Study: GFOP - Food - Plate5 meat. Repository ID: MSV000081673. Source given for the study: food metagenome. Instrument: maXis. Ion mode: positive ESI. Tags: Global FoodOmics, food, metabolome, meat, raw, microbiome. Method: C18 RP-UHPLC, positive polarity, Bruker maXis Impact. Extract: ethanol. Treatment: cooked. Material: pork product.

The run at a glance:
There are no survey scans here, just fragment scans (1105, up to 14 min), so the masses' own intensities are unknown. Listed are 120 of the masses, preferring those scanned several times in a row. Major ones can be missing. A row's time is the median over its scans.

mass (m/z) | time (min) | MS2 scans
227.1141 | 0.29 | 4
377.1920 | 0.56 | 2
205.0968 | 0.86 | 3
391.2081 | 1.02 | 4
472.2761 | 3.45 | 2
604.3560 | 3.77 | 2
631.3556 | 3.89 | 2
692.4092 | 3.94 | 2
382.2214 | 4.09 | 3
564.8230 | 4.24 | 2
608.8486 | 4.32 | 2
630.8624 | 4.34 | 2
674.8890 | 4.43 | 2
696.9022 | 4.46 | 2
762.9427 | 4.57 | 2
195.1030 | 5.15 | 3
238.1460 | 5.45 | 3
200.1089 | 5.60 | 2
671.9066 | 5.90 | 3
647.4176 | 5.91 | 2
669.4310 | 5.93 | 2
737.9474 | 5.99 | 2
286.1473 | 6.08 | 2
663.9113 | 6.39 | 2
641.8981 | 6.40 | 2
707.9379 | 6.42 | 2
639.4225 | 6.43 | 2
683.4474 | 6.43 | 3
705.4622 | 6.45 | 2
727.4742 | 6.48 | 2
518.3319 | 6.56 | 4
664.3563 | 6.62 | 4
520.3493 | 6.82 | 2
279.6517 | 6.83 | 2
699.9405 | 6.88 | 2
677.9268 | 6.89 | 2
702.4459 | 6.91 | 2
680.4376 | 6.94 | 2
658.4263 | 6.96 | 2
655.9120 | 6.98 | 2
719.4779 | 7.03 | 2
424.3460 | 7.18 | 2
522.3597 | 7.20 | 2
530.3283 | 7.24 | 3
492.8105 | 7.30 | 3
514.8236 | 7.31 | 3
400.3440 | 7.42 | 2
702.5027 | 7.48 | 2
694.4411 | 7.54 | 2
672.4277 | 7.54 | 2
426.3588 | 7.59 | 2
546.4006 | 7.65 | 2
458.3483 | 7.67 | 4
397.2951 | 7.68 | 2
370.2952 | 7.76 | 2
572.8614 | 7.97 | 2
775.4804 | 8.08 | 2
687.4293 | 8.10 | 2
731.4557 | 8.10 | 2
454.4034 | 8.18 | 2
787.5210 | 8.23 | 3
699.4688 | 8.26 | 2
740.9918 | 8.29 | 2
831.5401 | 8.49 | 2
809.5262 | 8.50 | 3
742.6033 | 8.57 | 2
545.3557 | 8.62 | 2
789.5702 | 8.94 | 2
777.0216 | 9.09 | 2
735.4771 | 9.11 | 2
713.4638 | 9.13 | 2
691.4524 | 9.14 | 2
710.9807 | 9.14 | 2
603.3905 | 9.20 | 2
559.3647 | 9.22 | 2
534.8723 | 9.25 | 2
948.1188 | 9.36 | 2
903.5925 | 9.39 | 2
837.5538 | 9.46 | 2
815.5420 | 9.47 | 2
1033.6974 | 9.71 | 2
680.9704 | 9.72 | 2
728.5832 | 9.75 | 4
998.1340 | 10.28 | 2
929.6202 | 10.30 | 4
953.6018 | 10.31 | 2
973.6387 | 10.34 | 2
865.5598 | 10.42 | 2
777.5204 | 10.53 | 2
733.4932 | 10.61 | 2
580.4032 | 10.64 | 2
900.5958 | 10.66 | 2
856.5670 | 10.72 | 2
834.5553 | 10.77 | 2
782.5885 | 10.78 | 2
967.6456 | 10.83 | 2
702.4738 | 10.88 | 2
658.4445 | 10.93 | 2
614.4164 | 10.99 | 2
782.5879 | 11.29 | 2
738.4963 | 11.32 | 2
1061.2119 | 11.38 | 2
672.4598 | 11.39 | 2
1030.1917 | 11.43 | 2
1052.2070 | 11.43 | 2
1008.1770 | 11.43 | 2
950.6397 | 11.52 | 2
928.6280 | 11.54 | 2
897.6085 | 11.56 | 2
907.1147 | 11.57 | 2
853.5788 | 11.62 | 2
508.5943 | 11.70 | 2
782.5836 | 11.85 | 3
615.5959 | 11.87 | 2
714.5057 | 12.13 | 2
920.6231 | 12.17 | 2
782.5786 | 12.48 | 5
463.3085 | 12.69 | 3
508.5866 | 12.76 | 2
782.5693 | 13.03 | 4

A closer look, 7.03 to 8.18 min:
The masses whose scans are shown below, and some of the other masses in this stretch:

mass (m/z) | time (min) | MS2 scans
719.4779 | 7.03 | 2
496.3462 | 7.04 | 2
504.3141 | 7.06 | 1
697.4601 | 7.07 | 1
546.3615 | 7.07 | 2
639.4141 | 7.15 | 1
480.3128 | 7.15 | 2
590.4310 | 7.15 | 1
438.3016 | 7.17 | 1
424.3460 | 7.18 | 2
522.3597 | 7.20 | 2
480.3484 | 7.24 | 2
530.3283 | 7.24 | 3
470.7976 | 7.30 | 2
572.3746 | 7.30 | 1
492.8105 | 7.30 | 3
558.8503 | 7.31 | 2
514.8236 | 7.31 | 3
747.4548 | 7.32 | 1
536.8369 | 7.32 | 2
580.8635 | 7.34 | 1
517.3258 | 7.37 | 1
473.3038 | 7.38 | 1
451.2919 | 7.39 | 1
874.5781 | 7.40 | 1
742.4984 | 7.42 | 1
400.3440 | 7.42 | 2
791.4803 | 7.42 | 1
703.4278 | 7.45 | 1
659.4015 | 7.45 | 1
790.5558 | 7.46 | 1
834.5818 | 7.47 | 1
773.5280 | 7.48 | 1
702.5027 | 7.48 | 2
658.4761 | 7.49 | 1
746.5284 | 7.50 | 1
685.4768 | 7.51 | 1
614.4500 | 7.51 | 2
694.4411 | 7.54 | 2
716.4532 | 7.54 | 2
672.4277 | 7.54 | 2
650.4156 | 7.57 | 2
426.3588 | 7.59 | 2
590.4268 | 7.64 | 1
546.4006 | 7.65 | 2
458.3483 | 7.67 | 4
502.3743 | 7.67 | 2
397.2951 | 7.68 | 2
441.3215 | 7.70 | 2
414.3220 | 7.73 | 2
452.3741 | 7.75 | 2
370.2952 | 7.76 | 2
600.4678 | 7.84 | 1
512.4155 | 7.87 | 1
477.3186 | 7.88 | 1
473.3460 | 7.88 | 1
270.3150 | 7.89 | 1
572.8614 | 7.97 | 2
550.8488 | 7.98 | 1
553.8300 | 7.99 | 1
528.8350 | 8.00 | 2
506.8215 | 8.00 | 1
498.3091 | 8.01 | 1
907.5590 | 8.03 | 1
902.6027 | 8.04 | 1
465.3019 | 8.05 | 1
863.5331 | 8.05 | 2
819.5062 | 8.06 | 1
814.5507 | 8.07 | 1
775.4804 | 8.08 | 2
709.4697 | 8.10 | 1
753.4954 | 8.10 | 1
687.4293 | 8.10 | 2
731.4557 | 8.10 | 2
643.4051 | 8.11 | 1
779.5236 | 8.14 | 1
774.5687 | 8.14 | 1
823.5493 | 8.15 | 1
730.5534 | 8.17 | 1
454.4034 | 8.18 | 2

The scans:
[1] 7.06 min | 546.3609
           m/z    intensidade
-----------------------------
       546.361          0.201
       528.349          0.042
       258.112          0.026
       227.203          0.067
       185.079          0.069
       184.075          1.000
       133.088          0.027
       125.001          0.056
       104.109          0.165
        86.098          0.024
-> Probably LPC 20:3, C28H52NO7P, as [M+H]+.
Peak formulas, by exact mass: 104.109 = C5H14NO+; 125.001 = C2H6O4P+; 227.203 = C14H27O2+; 528.349 = C28H51NO6P+ (loss of H2O); 546.361 = C28H53NO7P+ (precursor)

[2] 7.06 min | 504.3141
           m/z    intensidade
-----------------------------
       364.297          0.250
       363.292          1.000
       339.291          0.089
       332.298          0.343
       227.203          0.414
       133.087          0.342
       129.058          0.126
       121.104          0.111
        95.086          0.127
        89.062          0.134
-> Tentative composition C25H47NO7P+. Class: Glycerophospholipids. This scan alone may not settle the call.
Peak formulas, by exact mass: 95.086 = C7H11+; 227.203 = C14H27O2+; 332.298 = C22H38NO+ (loss of C3H9O6P); 339.291 = C21H39O3+ (loss of C4H8NO4P); 363.292 = C23H39O3+ (loss of C2H8NO4P)

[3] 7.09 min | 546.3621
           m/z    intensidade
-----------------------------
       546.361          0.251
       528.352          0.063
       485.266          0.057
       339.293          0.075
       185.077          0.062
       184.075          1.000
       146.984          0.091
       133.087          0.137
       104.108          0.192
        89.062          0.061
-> Probably LPC 20:3, C28H52NO7P, as [M+H]+.
Peak formulas, by exact mass: 104.108 = C5H14NO+; 146.984 = C4H4O4P+; 339.293 = C21H39O3+; 528.352 = C28H51NO6P+ (loss of H2O); 546.361 = C28H53NO7P+ (precursor)

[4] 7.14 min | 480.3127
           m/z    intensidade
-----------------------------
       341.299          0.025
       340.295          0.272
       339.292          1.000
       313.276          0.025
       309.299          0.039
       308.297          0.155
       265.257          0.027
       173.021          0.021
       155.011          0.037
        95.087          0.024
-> A weak lead: LPE 18:1, C23H46NO7P, [M+H]+.
Peak formulas, by exact mass: 308.297 = C20H38NO+ (loss of C3H9O6P); 339.292 = C21H39O3+ (loss of C2H8NO4P)

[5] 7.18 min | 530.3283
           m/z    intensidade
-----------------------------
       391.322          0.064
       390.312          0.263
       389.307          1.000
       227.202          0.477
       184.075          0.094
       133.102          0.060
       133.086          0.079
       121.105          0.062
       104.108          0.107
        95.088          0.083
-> The ion is C27H49NO7P+. This scan alone may not settle the call.
Peak formulas, by exact mass: 104.108 = C5H14NO+; 227.202 = C14H27O2+; 389.307 = C25H41O3+ (loss of C2H8NO4P); 391.322 = C25H43O3+ (loss of C2H6NO4P)

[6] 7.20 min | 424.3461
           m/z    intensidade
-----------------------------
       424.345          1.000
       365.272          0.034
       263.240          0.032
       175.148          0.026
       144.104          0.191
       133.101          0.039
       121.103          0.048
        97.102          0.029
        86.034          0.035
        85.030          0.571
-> The ion is C25H46NO4+. Class: Fatty Acyls. This scan alone may not settle the call.
Peak formulas, by exact mass: 85.030 = C4H5O2+; 97.102 = C7H13+; 121.103 = C9H13+; 144.104 = C7H14NO2+; 175.148 = C13H19+; 263.240 = C18H31O+ (loss of C7H15NO3); 365.272 = C22H37O4+ (loss of C3H9N); 424.345 = C25H46NO4+ (precursor)

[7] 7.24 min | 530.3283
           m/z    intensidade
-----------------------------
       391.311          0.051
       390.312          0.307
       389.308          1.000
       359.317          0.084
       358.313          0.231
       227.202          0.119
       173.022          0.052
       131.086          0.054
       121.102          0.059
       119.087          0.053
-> Probably LPE 22:4, C27H48NO7P, as [M+H]+. This scan alone may not settle the call.
Peak formulas, by exact mass: 119.087 = C9H11+; 121.102 = C9H13+; 131.086 = C10H11+; 227.202 = C14H27O2+; 358.313 = C24H40NO+ (loss of C3H9O6P); 389.308 = C25H41O3+ (loss of C2H8NO4P)

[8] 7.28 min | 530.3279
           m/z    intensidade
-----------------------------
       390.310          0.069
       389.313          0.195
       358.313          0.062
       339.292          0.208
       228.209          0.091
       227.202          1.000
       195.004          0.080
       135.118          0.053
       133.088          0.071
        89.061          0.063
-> The ion is C27H49NO7P+. This scan alone may not settle the call.
Peak formulas, by exact mass: 135.118 = C10H15+; 195.004 = C5H8O6P+; 227.202 = C14H27O2+; 339.292 = C21H39O3+ (loss of C6H10NO4P); 358.313 = C24H40NO+ (loss of C3H9O6P)

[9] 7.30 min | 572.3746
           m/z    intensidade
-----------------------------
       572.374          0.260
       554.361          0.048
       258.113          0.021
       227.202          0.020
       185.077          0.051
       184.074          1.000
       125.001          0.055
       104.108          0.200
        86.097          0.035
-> A weak lead: LPC 22:4, C30H54NO7P, [M+H]+.
Peak formulas, by exact mass: 104.108 = C5H14NO+; 125.001 = C2H6O4P+; 184.074 = C5H15NO4P+; 554.361 = C30H53NO6P+ (loss of H2O); 572.374 = C30H55NO7P+ (precursor)

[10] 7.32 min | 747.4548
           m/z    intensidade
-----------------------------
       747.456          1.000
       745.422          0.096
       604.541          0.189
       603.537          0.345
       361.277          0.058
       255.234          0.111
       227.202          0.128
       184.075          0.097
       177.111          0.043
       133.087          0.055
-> Tentative composition C36H68NaO14+. This ion alone may not settle the call.

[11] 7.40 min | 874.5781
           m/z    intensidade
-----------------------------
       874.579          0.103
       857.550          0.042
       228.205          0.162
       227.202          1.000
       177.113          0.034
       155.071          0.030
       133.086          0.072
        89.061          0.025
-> Tentative composition C42H84NO17+.
Peak formulas, by exact mass: 227.202 = C14H27O2+; 857.550 = C42H81O17+ (loss of NH3); 874.579 = C42H84NO17+ (precursor)

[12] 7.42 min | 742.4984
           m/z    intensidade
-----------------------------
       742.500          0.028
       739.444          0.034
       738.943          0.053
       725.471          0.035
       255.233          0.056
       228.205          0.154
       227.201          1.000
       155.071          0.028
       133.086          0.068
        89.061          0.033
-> C36H72NO14+; most likely C36H68O14 as [M+NH4]+. No structure assigned.
Peak formulas, by exact mass: 227.201 = C14H27O2+; 255.233 = C16H31O2+; 742.500 = C36H72NO14+ (precursor)

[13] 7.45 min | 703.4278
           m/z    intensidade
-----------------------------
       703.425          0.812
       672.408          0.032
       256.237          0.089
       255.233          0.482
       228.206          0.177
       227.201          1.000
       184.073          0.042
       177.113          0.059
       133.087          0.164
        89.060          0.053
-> C34H64NaO13+; most likely C34H64O13 as [M+Na]+. No structure assigned. This ion alone may not settle the call.
Peak formulas, by exact mass: 89.060 = C4H9O2+; 177.113 = C8H17O4+; 227.201 = C14H27O2+; 255.233 = C16H31O2+; 703.425 = C34H64NaO13+ (precursor)

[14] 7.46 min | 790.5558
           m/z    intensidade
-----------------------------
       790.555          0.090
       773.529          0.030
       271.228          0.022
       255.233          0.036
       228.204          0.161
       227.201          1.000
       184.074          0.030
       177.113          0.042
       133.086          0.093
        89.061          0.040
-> Likely CCCCCCCCCCCC(=O)OCCOCCOCCOCCOCCOCCOCCOCCOCCOCCOCCOCCOCCO or a close isomer (C38H76O15, [M+NH4]+). Class: Fatty Acyls.
Peak formulas, by exact mass: 89.061 = C4H9O2+; 177.113 = C8H17O4+; 227.201 = C14H27O2+; 790.555 = C38H80NO15+ (precursor)

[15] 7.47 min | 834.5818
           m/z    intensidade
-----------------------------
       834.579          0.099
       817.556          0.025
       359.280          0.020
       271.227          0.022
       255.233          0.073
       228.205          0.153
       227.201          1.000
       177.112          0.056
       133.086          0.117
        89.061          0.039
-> Likely CCCCCCCCCCCC(=O)OCCOCCOCCOCCOCCOCCOCCOCCOCCOCCOCCOCCOCCOCCO or a close isomer (C40H80O16, [M+NH4]+).
Peak formulas, by exact mass: 177.112 = C8H17O4+; 227.201 = C14H27O2+; 255.233 = C16H31O2+; 834.579 = C40H84NO16+ (precursor)

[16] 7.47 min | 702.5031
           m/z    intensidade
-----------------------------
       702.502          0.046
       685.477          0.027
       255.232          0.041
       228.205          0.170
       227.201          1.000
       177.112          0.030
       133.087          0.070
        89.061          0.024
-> Likely CCCCCCCCCCCC(=O)OCCOCCOCCOCCOCCOCCOCCOCCOCCOCCOCCO or a close isomer (C34H68O13, [M+NH4]+).
Peak formulas, by exact mass: 227.201 = C14H27O2+; 255.232 = C16H31O2+; 702.502 = C34H72NO13+ (precursor)

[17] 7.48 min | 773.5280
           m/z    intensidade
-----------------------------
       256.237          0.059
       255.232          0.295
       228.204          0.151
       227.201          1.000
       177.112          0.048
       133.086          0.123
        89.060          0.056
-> Comes out with scan 14, and the two masses fit one molecule, C38H76O15, as [M+NH4]+ there and [M+H]+ here. Likely CCCCCCCCCCCC(=O)OCCOCCOCCOCCOCCOCCOCCOCCOCCOCCOCCOCCOCCO or a close isomer (C38H76O15, [M+H]+).
Peak formulas, by exact mass: 89.060 = C4H9O2+; 177.112 = C8H17O4+; 227.201 = C14H27O2+; 255.232 = C16H31O2+

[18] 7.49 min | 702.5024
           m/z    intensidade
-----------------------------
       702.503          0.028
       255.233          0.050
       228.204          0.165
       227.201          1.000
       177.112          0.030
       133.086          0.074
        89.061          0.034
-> Likely CCCCCCCCCCCC(=O)OCCOCCOCCOCCOCCOCCOCCOCCOCCOCCOCCO or a close isomer (C34H68O13, [M+NH4]+).
Peak formulas, by exact mass: 227.201 = C14H27O2+; 255.233 = C16H31O2+; 702.503 = C34H72NO13+ (precursor)

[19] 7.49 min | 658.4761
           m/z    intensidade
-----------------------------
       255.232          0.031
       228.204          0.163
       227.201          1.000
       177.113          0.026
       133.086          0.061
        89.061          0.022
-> Likely CCCCCCCCCCCC(=O)OCCOCCOCCOCCOCCOCCOCCOCCOCCOCCO or a close isomer (C32H64O12, [M+NH4]+).
Peak formulas, by exact mass: 227.201 = C14H27O2+

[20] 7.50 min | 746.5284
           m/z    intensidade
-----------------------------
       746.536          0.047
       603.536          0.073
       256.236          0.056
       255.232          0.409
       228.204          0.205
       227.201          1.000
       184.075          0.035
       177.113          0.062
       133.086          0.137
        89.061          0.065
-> [M+NH4]+ of C36H72O14; a weak lead is CCCCCCCCCCCC(=O)OCCOCCOCCOCCOCCOCCOCCOCCOCCOCCOCCOCCO or something close to it. Class: Fatty Acyls.
Peak formulas, by exact mass: 89.061 = C4H9O2+; 177.113 = C8H17O4+; 227.201 = C14H27O2+; 255.232 = C16H31O2+; 746.536 = C36H76NO14+ (precursor)

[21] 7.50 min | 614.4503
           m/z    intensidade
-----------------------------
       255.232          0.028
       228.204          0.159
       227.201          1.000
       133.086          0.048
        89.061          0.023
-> Likely CCCCCCCCCCCC(=O)OCCOCCOCCOCCOCCOCCOCCOCCOCCO or a close isomer (C30H60O11, [M+NH4]+). Class: Fatty Acyls.
Peak formulas, by exact mass: 227.201 = C14H27O2+

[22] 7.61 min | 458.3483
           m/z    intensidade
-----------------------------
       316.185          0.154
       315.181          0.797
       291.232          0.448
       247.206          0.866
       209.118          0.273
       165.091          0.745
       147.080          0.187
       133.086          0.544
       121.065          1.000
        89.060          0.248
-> Tentative composition C25H48NO6+. This ion alone may not settle the call.
Peak formulas, by exact mass: 121.065 = C8H9O+; 147.080 = C10H11O+; 165.091 = C10H13O2+; 209.118 = C12H17O3+; 247.206 = C17H27O+; 315.181 = C16H27O6+ (loss of C9H21N)

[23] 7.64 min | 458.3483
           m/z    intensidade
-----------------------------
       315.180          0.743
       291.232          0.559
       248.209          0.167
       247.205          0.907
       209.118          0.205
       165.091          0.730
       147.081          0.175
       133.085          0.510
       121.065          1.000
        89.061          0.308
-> Tentative composition C25H48NO6+. This ion alone may not settle the call.
Peak formulas, by exact mass: 121.065 = C8H9O+; 147.081 = C10H11O+; 165.091 = C10H13O2+; 209.118 = C12H17O3+; 247.205 = C17H27O+; 315.180 = C16H27O6+ (loss of C9H21N)

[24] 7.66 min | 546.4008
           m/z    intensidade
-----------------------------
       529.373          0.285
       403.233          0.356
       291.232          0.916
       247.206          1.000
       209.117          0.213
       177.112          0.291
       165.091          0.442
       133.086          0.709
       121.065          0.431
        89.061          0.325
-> [M+NH4]+ of C29H52O8; a weak lead is CCCCCCCCCc1ccc(OCCOCCOCCOCCOCCOCCOCCO)cc1 or something close to it.
Peak formulas, by exact mass: 121.065 = C8H9O+; 165.091 = C10H13O2+; 209.117 = C12H17O3+; 247.206 = C17H27O+; 291.232 = C19H31O2+; 403.233 = C20H35O8+ (loss of C9H21N); 529.373 = C29H53O8+ (loss of NH3)
Structure candidates for C29H52O8 [M+NH4]+, most likely first: CCCCCCCCCc1ccc(OCCOCCOCCOCCOCCOCCOCCO)cc1 0.21; CCCCCCC(C)(C)c1ccc(OCCOCCOCCOCCOCCOCCOCCO)cc1 0.17; other 0.62

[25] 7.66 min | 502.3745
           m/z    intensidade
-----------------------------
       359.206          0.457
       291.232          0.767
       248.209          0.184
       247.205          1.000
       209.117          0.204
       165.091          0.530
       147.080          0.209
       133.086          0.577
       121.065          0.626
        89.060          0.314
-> [M+NH4]+ of C27H48O7; a weak lead is CCCCCCCCCc1ccc(OCCOCCOCCOCCOCCOCCO)cc1 or something close to it.
Peak formulas, by exact mass: 121.065 = C8H9O+; 147.080 = C10H11O+; 165.091 = C10H13O2+; 209.117 = C12H17O3+; 247.205 = C17H27O+; 359.206 = C18H31O7+ (loss of C9H21N)
Structure candidates for C27H48O7 [M+NH4]+, most likely first: CCCCCCCCCc1ccc(OCCOCCOCCOCCOCCOCCO)cc1 0.37; CCCCCCC(C)(C)c1ccc(OCCOCCOCCOCCOCCOCCO)cc1 0.29; CCC(C)CCC(CC)c1ccc(OCCOCCOCCOCCOCCOCCO)cc1 0.04; other 0.30

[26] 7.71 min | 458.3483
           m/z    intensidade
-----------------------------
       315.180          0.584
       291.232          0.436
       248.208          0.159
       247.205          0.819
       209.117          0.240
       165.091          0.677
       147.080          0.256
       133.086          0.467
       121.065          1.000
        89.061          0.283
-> Tentative composition C25H48NO6+. This ion alone may not settle the call.
Peak formulas, by exact mass: 121.065 = C8H9O+; 147.080 = C10H11O+; 165.091 = C10H13O2+; 209.117 = C12H17O3+; 247.205 = C17H27O+; 315.180 = C16H27O6+ (loss of C9H21N)

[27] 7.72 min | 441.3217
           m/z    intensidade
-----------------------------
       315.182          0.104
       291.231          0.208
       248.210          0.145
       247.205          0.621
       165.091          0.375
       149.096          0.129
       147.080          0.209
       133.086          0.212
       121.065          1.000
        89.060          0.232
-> [M+H]+ of C25H44O6; a weak lead is CCCCCCCCCc1ccc(OCCOCCOCCOCCOCCO)cc1 or something close to it. This scan alone may not settle the call.
Peak formulas, by exact mass: 121.065 = C8H9O+; 147.080 = C10H11O+; 149.096 = C10H13O+; 165.091 = C10H13O2+; 247.205 = C17H27O+ (loss of C8H18O5); 291.231 = C19H31O2+ (loss of C6H14O4); 315.182 = C16H27O6+ (loss of C9H18)
Structure candidates for C25H44O6 [M+H]+, most likely first: CCCCCCCCCc1ccc(OCCOCCOCCOCCOCCO)cc1 0.19; CCCCCCC(C)(C)c1ccc(OCCOCCOCCOCCOCCO)cc1 0.08; CCC(C)CCC(CC)c1ccc(OCCOCCOCCOCCOCCO)cc1 0.03; other 0.70

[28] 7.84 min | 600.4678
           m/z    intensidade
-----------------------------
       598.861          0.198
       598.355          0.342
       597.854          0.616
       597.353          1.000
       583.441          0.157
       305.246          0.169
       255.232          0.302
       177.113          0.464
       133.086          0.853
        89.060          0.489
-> The ion is C30H66NO10+. Class: Organooxygen compounds.
Peak formulas, by exact mass: 89.060 = C4H9O2+; 177.113 = C8H17O4+; 255.232 = C16H31O2+; 305.246 = C20H33O2+; 583.441 = C30H63O10+ (loss of NH3)

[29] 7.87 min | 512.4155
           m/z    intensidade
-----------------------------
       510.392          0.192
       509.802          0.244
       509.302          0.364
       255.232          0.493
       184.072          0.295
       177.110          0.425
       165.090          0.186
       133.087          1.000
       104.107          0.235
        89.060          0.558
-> Tentative composition C26H58NO8+.
Peak formulas, by exact mass: 89.060 = C4H9O2+; 165.090 = C10H13O2+; 255.232 = C16H31O2+

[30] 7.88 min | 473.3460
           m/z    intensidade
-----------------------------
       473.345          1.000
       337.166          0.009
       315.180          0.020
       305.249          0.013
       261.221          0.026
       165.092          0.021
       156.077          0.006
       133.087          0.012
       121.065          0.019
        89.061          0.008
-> Tentative composition C24H50NaO7+. This ion alone may not settle the call.
Peak formulas, by exact mass: 121.065 = C8H9O+; 165.092 = C10H13O2+; 315.180 = C14H28NaO6+ (loss of C10H22O); 473.345 = C24H50NaO7+ (precursor)

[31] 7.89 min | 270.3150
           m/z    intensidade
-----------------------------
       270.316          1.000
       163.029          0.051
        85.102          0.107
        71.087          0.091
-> Tentative composition C18H40N+. This scan alone may not settle the call.
Peak formulas, by exact mass: 71.087 = C5H11+ (loss of C13H29N); 85.102 = C6H13+ (loss of C12H27N); 270.316 = C18H40N+ (precursor)

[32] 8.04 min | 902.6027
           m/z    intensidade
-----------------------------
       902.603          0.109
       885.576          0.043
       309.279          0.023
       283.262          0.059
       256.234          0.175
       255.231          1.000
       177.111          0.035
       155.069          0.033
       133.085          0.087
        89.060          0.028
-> Tentative composition C44H88NO17+.
Peak formulas, by exact mass: 255.231 = C16H31O2+; 283.262 = C18H35O2+; 885.576 = C44H85O17+ (loss of NH3); 902.603 = C44H88NO17+ (precursor)
Structure candidates for C44H84O17 [M+NH4]+, most likely first: CCCCCCCCCCCCCC(=O)OCCOCCOCCOCCOCCOCCOCCOCCOCCOCCOCCOCCOC(=O)CCCCC(=O)O (in silico) 0.10; other 0.90

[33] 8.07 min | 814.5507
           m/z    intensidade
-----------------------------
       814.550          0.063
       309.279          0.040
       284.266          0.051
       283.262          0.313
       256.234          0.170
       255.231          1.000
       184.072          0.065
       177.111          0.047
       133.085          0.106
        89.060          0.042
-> Tentative composition C40H80NO15+.
Peak formulas, by exact mass: 89.060 = C4H9O2+; 177.111 = C8H17O4+; 255.231 = C16H31O2+; 283.262 = C18H35O2+; 309.279 = C20H37O2+; 814.550 = C40H80NO15+ (precursor)
Structure candidates for C40H76O15 [M+NH4]+, most likely first: CCCCCCCCCCCCCC(=O)OCCOCCOCCOCCOCCOCCOCCOCCOCCOCCOC(=O)CCCCC(=O)O (in silico) 0.16; other 0.84

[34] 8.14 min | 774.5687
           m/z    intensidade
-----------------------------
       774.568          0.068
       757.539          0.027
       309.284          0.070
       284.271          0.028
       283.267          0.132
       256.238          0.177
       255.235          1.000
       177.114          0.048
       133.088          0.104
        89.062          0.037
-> [M+NH4]+ of C38H76O14; a weak lead is CCCCCCCCCCCCCC(=O)OCCOCCOCCOCCOCCOCCOCCOCCOCCOCCOCCOCCO or something close to it.
Peak formulas, by exact mass: 177.114 = C8H17O4+; 255.235 = C16H31O2+; 283.267 = C18H35O2+; 309.284 = C20H37O2+; 774.568 = C38H80NO14+ (precursor)

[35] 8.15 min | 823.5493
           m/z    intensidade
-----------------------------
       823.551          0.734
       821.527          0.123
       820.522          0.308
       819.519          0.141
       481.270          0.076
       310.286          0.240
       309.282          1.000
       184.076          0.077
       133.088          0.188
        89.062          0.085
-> Tentative composition C40H80NaO15+. This ion alone may not settle the call.
Peak formulas, by exact mass: 89.062 = C4H9O2+; 309.282 = C20H37O2+; 823.551 = C40H80NaO15+ (precursor)

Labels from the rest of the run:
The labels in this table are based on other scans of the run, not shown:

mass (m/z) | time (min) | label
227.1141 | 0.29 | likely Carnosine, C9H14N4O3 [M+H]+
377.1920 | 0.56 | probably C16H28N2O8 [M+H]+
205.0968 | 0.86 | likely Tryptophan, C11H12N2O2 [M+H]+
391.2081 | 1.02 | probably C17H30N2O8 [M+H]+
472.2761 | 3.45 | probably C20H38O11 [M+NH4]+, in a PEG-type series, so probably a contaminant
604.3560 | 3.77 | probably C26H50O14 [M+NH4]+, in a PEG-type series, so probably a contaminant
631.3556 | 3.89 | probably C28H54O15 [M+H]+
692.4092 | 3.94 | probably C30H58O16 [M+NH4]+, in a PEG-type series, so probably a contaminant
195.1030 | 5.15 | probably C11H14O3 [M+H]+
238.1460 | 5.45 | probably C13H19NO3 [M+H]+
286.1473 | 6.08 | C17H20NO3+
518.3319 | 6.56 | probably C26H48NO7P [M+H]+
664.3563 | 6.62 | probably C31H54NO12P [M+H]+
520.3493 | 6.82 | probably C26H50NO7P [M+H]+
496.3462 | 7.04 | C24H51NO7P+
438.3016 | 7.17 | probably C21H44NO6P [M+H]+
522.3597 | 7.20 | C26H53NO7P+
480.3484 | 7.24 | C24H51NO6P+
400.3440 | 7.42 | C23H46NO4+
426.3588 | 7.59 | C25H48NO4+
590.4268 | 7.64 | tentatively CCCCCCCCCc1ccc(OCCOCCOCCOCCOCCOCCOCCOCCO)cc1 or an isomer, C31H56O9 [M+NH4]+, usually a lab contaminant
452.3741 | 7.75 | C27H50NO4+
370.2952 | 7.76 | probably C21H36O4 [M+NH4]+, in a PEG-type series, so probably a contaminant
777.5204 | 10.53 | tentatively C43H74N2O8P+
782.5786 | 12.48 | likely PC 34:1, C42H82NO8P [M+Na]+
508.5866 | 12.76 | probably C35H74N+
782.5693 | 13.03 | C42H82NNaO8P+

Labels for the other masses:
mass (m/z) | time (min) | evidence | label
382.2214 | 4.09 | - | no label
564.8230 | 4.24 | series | likely a PEG-type polymer or detergent, one of a series 44.026 Da apart in neutral mass
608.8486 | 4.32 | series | likely a PEG-type polymer or detergent, one of a series 44.026 Da apart in neutral mass
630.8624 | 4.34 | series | likely a PEG-type polymer or detergent, one of a series 44.026 Da apart in neutral mass
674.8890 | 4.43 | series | likely a PEG-type polymer or detergent, one of a series 44.026 Da apart in neutral mass
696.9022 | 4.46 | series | likely a PEG-type polymer or detergent, one of a series 44.026 Da apart in neutral mass
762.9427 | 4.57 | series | likely a PEG-type polymer or detergent, one of a series 44.026 Da apart in neutral mass
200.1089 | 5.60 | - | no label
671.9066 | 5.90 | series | likely a PEG-type polymer or detergent, one of a series 44.026 Da apart in neutral mass
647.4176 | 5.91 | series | likely a PEG-type polymer or detergent, one of a series 44.026 Da apart in neutral mass
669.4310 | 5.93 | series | likely a PEG-type polymer or detergent, one of a series 44.026 Da apart in neutral mass
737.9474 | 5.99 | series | likely a PEG-type polymer or detergent, one of a series 44.026 Da apart in neutral mass
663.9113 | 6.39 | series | likely a PEG-type polymer or detergent, one of a series 44.026 Da apart in neutral mass
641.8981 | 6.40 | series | likely a PEG-type polymer or detergent, one of a series 44.026 Da apart in neutral mass
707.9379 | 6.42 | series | likely a PEG-type polymer or detergent, one of a series 44.026 Da apart in neutral mass
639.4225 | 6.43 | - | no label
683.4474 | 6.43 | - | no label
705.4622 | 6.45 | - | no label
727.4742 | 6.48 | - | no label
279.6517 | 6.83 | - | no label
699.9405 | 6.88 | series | likely a PEG-type polymer or detergent, one of a series 44.026 Da apart in neutral mass
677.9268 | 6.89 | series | likely a PEG-type polymer or detergent, one of a series 44.026 Da apart in neutral mass
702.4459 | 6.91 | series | likely a PEG-type polymer or detergent, one of a series 44.026 Da apart in neutral mass
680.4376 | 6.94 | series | likely a PEG-type polymer or detergent, one of a series 44.026 Da apart in neutral mass
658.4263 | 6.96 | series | likely a PEG-type polymer or detergent, one of a series 44.026 Da apart in neutral mass
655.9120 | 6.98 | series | likely a PEG-type polymer or detergent, one of a series 44.026 Da apart in neutral mass
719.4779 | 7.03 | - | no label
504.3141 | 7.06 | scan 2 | tentatively C25H47NO7P+
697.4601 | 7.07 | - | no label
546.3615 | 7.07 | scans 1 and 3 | likely LPC 20:3, C28H52NO7P [M+H]+
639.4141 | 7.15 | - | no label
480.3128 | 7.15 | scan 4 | tentatively LPE 18:1, C23H46NO7P [M+H]+
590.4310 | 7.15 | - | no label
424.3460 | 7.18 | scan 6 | probably C25H46NO4+
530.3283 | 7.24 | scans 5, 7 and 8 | likely LPE 22:4, C27H48NO7P [M+H]+
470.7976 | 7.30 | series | likely a PEG-type polymer or detergent, one of a series 44.026 Da apart in neutral mass
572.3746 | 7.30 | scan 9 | tentatively LPC 22:4, C30H54NO7P [M+H]+
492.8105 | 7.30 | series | likely a PEG-type polymer or detergent, one of a series 44.026 Da apart in neutral mass
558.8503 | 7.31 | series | likely a PEG-type polymer or detergent, one of a series 44.026 Da apart in neutral mass
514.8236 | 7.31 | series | likely a PEG-type polymer or detergent, one of a series 44.026 Da apart in neutral mass
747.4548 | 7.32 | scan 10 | tentatively C36H68NaO14+
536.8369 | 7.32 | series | likely a PEG-type polymer or detergent, one of a series 44.026 Da apart in neutral mass
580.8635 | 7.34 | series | likely a PEG-type polymer or detergent, one of a series 44.026 Da apart in neutral mass
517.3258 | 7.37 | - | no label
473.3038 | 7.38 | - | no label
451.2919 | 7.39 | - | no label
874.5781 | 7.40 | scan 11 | tentatively C42H84NO17+
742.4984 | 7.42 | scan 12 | probably C36H68O14 [M+NH4]+
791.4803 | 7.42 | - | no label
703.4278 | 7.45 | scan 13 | probably C34H64O13 [M+Na]+
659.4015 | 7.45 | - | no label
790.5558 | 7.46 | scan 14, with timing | probably [M+NH4]+ of the molecule that gives 773.5280 (C38H76O15), usually a lab contaminant
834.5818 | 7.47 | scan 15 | likely CCCCCCCCCCCC(=O)OCCOCCOCCOCCOCCOCCOCCOCCOCCOCCOCCOCCOCCOCCO or an isomer, C40H80O16 [M+NH4]+, usually a lab contaminant
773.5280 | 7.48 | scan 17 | likely CCCCCCCCCCCC(=O)OCCOCCOCCOCCOCCOCCOCCOCCOCCOCCOCCOCCOCCO or an isomer, C38H76O15 [M+H]+, usually a lab contaminant
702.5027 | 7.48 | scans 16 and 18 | likely CCCCCCCCCCCC(=O)OCCOCCOCCOCCOCCOCCOCCOCCOCCOCCOCCO or an isomer, C34H68O13 [M+NH4]+, usually a lab contaminant
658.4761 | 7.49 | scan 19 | likely CCCCCCCCCCCC(=O)OCCOCCOCCOCCOCCOCCOCCOCCOCCOCCO or an isomer, C32H64O12 [M+NH4]+, usually a lab contaminant
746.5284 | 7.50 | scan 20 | tentatively CCCCCCCCCCCC(=O)OCCOCCOCCOCCOCCOCCOCCOCCOCCOCCOCCOCCO or an isomer, C36H72O14 [M+NH4]+, usually a lab contaminant
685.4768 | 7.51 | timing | probably [M+H]+ of the molecule that gives 702.5027 (C34H68O13), usually a lab contaminant
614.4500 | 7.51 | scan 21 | likely CCCCCCCCCCCC(=O)OCCOCCOCCOCCOCCOCCOCCOCCOCCO or an isomer, C30H60O11 [M+NH4]+, usually a lab contaminant
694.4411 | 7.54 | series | likely a PEG-type polymer or detergent, one of a series 44.026 Da apart in neutral mass
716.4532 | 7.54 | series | likely a PEG-type polymer or detergent, one of a series 44.026 Da apart in neutral mass
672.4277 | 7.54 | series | likely a PEG-type polymer or detergent, one of a series 44.026 Da apart in neutral mass
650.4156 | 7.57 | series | likely a PEG-type polymer or detergent, one of a series 44.026 Da apart in neutral mass
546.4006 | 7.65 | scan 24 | tentatively CCCCCCCCCc1ccc(OCCOCCOCCOCCOCCOCCOCCO)cc1 or an isomer, C29H52O8 [M+NH4]+, usually a lab contaminant
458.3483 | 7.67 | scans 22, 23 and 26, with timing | probably [M+NH4]+ of the molecule that gives 441.3215 (tentatively CCCCCCCCCc1ccc(OCCOCCOCCOCCOCCO)cc1 or an isomer), usually a lab contaminant
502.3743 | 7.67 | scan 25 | tentatively CCCCCCCCCc1ccc(OCCOCCOCCOCCOCCOCCO)cc1 or an isomer, C27H48O7 [M+NH4]+, usually a lab contaminant
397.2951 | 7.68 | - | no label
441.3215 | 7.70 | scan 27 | tentatively CCCCCCCCCc1ccc(OCCOCCOCCOCCOCCO)cc1 or an isomer, C25H44O6 [M+H]+, usually a lab contaminant
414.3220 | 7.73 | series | likely a PEG-type polymer or detergent, one of a series 44.026 Da apart in neutral mass
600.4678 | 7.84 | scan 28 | C30H66NO10+
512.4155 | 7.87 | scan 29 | tentatively C26H58NO8+
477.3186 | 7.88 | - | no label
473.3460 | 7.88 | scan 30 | tentatively C24H50NaO7+
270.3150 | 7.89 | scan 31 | tentatively C18H40N+
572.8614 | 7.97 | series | likely a PEG-type polymer or detergent, one of a series 44.026 Da apart in neutral mass
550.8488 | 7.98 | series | likely a PEG-type polymer or detergent, one of a series 44.026 Da apart in neutral mass
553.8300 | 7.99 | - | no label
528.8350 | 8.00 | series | likely a PEG-type polymer or detergent, one of a series 44.026 Da apart in neutral mass
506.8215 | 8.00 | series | likely a PEG-type polymer or detergent, one of a series 44.026 Da apart in neutral mass
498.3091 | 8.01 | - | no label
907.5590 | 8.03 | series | likely a PEG-type polymer or detergent, one of a series 44.026 Da apart in neutral mass
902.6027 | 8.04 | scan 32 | tentatively C44H88NO17+
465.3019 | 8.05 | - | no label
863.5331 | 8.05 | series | likely a PEG-type polymer or detergent, one of a series 44.026 Da apart in neutral mass
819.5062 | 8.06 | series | likely a PEG-type polymer or detergent, one of a series 44.026 Da apart in neutral mass
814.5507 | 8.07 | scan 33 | tentatively C40H80NO15+
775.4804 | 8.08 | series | likely a PEG-type polymer or detergent, one of a series 44.026 Da apart in neutral mass
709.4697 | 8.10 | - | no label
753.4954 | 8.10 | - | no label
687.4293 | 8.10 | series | likely a PEG-type polymer or detergent, one of a series 44.026 Da apart in neutral mass
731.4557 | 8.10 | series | likely a PEG-type polymer or detergent, one of a series 44.026 Da apart in neutral mass
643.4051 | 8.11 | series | likely a PEG-type polymer or detergent, one of a series 44.026 Da apart in neutral mass
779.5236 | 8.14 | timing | probably [M+Na]+ of the molecule that gives 774.5687 (C38H76O14), usually a lab contaminant
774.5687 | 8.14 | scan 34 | tentatively CCCCCCCCCCCCCC(=O)OCCOCCOCCOCCOCCOCCOCCOCCOCCOCCOCCOCCO or an isomer, C38H76O14 [M+NH4]+, usually a lab contaminant
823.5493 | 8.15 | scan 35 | tentatively C40H80NaO15+
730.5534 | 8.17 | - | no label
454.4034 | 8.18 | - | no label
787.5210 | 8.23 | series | likely a PEG-type polymer or detergent, one of a series 44.026 Da apart in neutral mass
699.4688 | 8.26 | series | likely a PEG-type polymer or detergent, one of a series 44.026 Da apart in neutral mass
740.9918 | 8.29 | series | likely a PEG-type polymer or detergent, one of a series 44.026 Da apart in neutral mass
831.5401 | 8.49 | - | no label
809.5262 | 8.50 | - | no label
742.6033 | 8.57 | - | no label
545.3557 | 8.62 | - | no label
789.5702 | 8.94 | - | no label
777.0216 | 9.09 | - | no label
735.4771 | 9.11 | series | likely a PEG-type polymer or detergent, one of a series 44.026 Da apart in neutral mass
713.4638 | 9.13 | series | likely a PEG-type polymer or detergent, one of a series 44.026 Da apart in neutral mass
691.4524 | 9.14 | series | likely a PEG-type polymer or detergent, one of a series 44.026 Da apart in neutral mass
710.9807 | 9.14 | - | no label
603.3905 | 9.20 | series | likely a PEG-type polymer or detergent, one of a series 44.026 Da apart in neutral mass
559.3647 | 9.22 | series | likely a PEG-type polymer or detergent, one of a series 44.026 Da apart in neutral mass
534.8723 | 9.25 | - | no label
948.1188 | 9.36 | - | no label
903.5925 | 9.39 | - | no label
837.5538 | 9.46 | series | likely a PEG-type polymer or detergent, one of a series 44.026 Da apart in neutral mass
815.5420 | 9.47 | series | likely a PEG-type polymer or detergent, one of a series 44.026 Da apart in neutral mass
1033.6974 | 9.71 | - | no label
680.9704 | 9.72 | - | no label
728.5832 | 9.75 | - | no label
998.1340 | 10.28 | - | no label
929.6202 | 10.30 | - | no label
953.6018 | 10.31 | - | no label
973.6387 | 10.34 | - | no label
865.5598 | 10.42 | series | likely a PEG-type polymer or detergent, one of a series 44.026 Da apart in neutral mass
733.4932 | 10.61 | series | likely a PEG-type polymer or detergent, one of a series 44.026 Da apart in neutral mass
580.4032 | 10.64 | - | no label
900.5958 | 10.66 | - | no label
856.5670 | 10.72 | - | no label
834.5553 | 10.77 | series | likely a PEG-type polymer or detergent, one of a series 44.026 Da apart in neutral mass
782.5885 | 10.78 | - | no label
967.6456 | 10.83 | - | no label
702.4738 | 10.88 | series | likely a PEG-type polymer or detergent, one of a series 44.026 Da apart in neutral mass
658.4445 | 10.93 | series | likely a PEG-type polymer or detergent, one of a series 44.026 Da apart in neutral mass
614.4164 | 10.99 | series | likely a PEG-type polymer or detergent, one of a series 44.026 Da apart in neutral mass
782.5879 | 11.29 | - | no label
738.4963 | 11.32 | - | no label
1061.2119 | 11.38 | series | likely a PEG-type polymer or detergent, one of a series 44.026 Da apart in neutral mass
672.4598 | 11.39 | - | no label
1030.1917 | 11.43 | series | likely a PEG-type polymer or detergent, one of a series 44.026 Da apart in neutral mass
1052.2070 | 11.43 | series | likely a PEG-type polymer or detergent, one of a series 44.026 Da apart in neutral mass
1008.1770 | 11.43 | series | likely a PEG-type polymer or detergent, one of a series 44.026 Da apart in neutral mass
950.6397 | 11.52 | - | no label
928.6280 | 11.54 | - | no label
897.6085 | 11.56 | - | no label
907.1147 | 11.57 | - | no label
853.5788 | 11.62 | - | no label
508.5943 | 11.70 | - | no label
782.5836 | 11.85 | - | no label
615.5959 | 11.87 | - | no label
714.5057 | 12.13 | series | likely a PEG-type polymer or detergent, one of a series 44.026 Da apart in neutral mass
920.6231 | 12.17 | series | likely a PEG-type polymer or detergent, one of a series 44.026 Da apart in neutral mass
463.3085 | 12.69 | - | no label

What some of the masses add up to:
- At 7.48 min, 2 masses probably come from one molecule, likely CCCCCCCCCCCC(=O)OCCOCCOCCOCCOCCOCCOCCOCCOCCOCCOCCOCCOCCO or an isomer (C38H76O15), usually a lab contaminant: 773.5280 [M+H]+ and 790.5558 [M+NH4]+.
- At 7.48 min, 2 masses probably come from one molecule, likely CCCCCCCCCCCC(=O)OCCOCCOCCOCCOCCOCCOCCOCCOCCOCCOCCO or an isomer (C34H68O13), usually a lab contaminant: 702.5027 [M+NH4]+ and 685.4768 [M+H]+.
- At 7.70 min, 2 masses probably come from one molecule, tentatively CCCCCCCCCc1ccc(OCCOCCOCCOCCOCCO)cc1 or an isomer (C25H44O6), usually a lab contaminant: 441.3215 [M+H]+ and 458.3483 [M+NH4]+.
- At 8.14 min, 2 masses probably come from one molecule, tentatively CCCCCCCCCCCCCC(=O)OCCOCCOCCOCCOCCOCCOCCOCCOCCOCCOCCOCCO or an isomer (C38H76O14), usually a lab contaminant: 774.5687 [M+NH4]+ and 779.5236 [M+Na]+.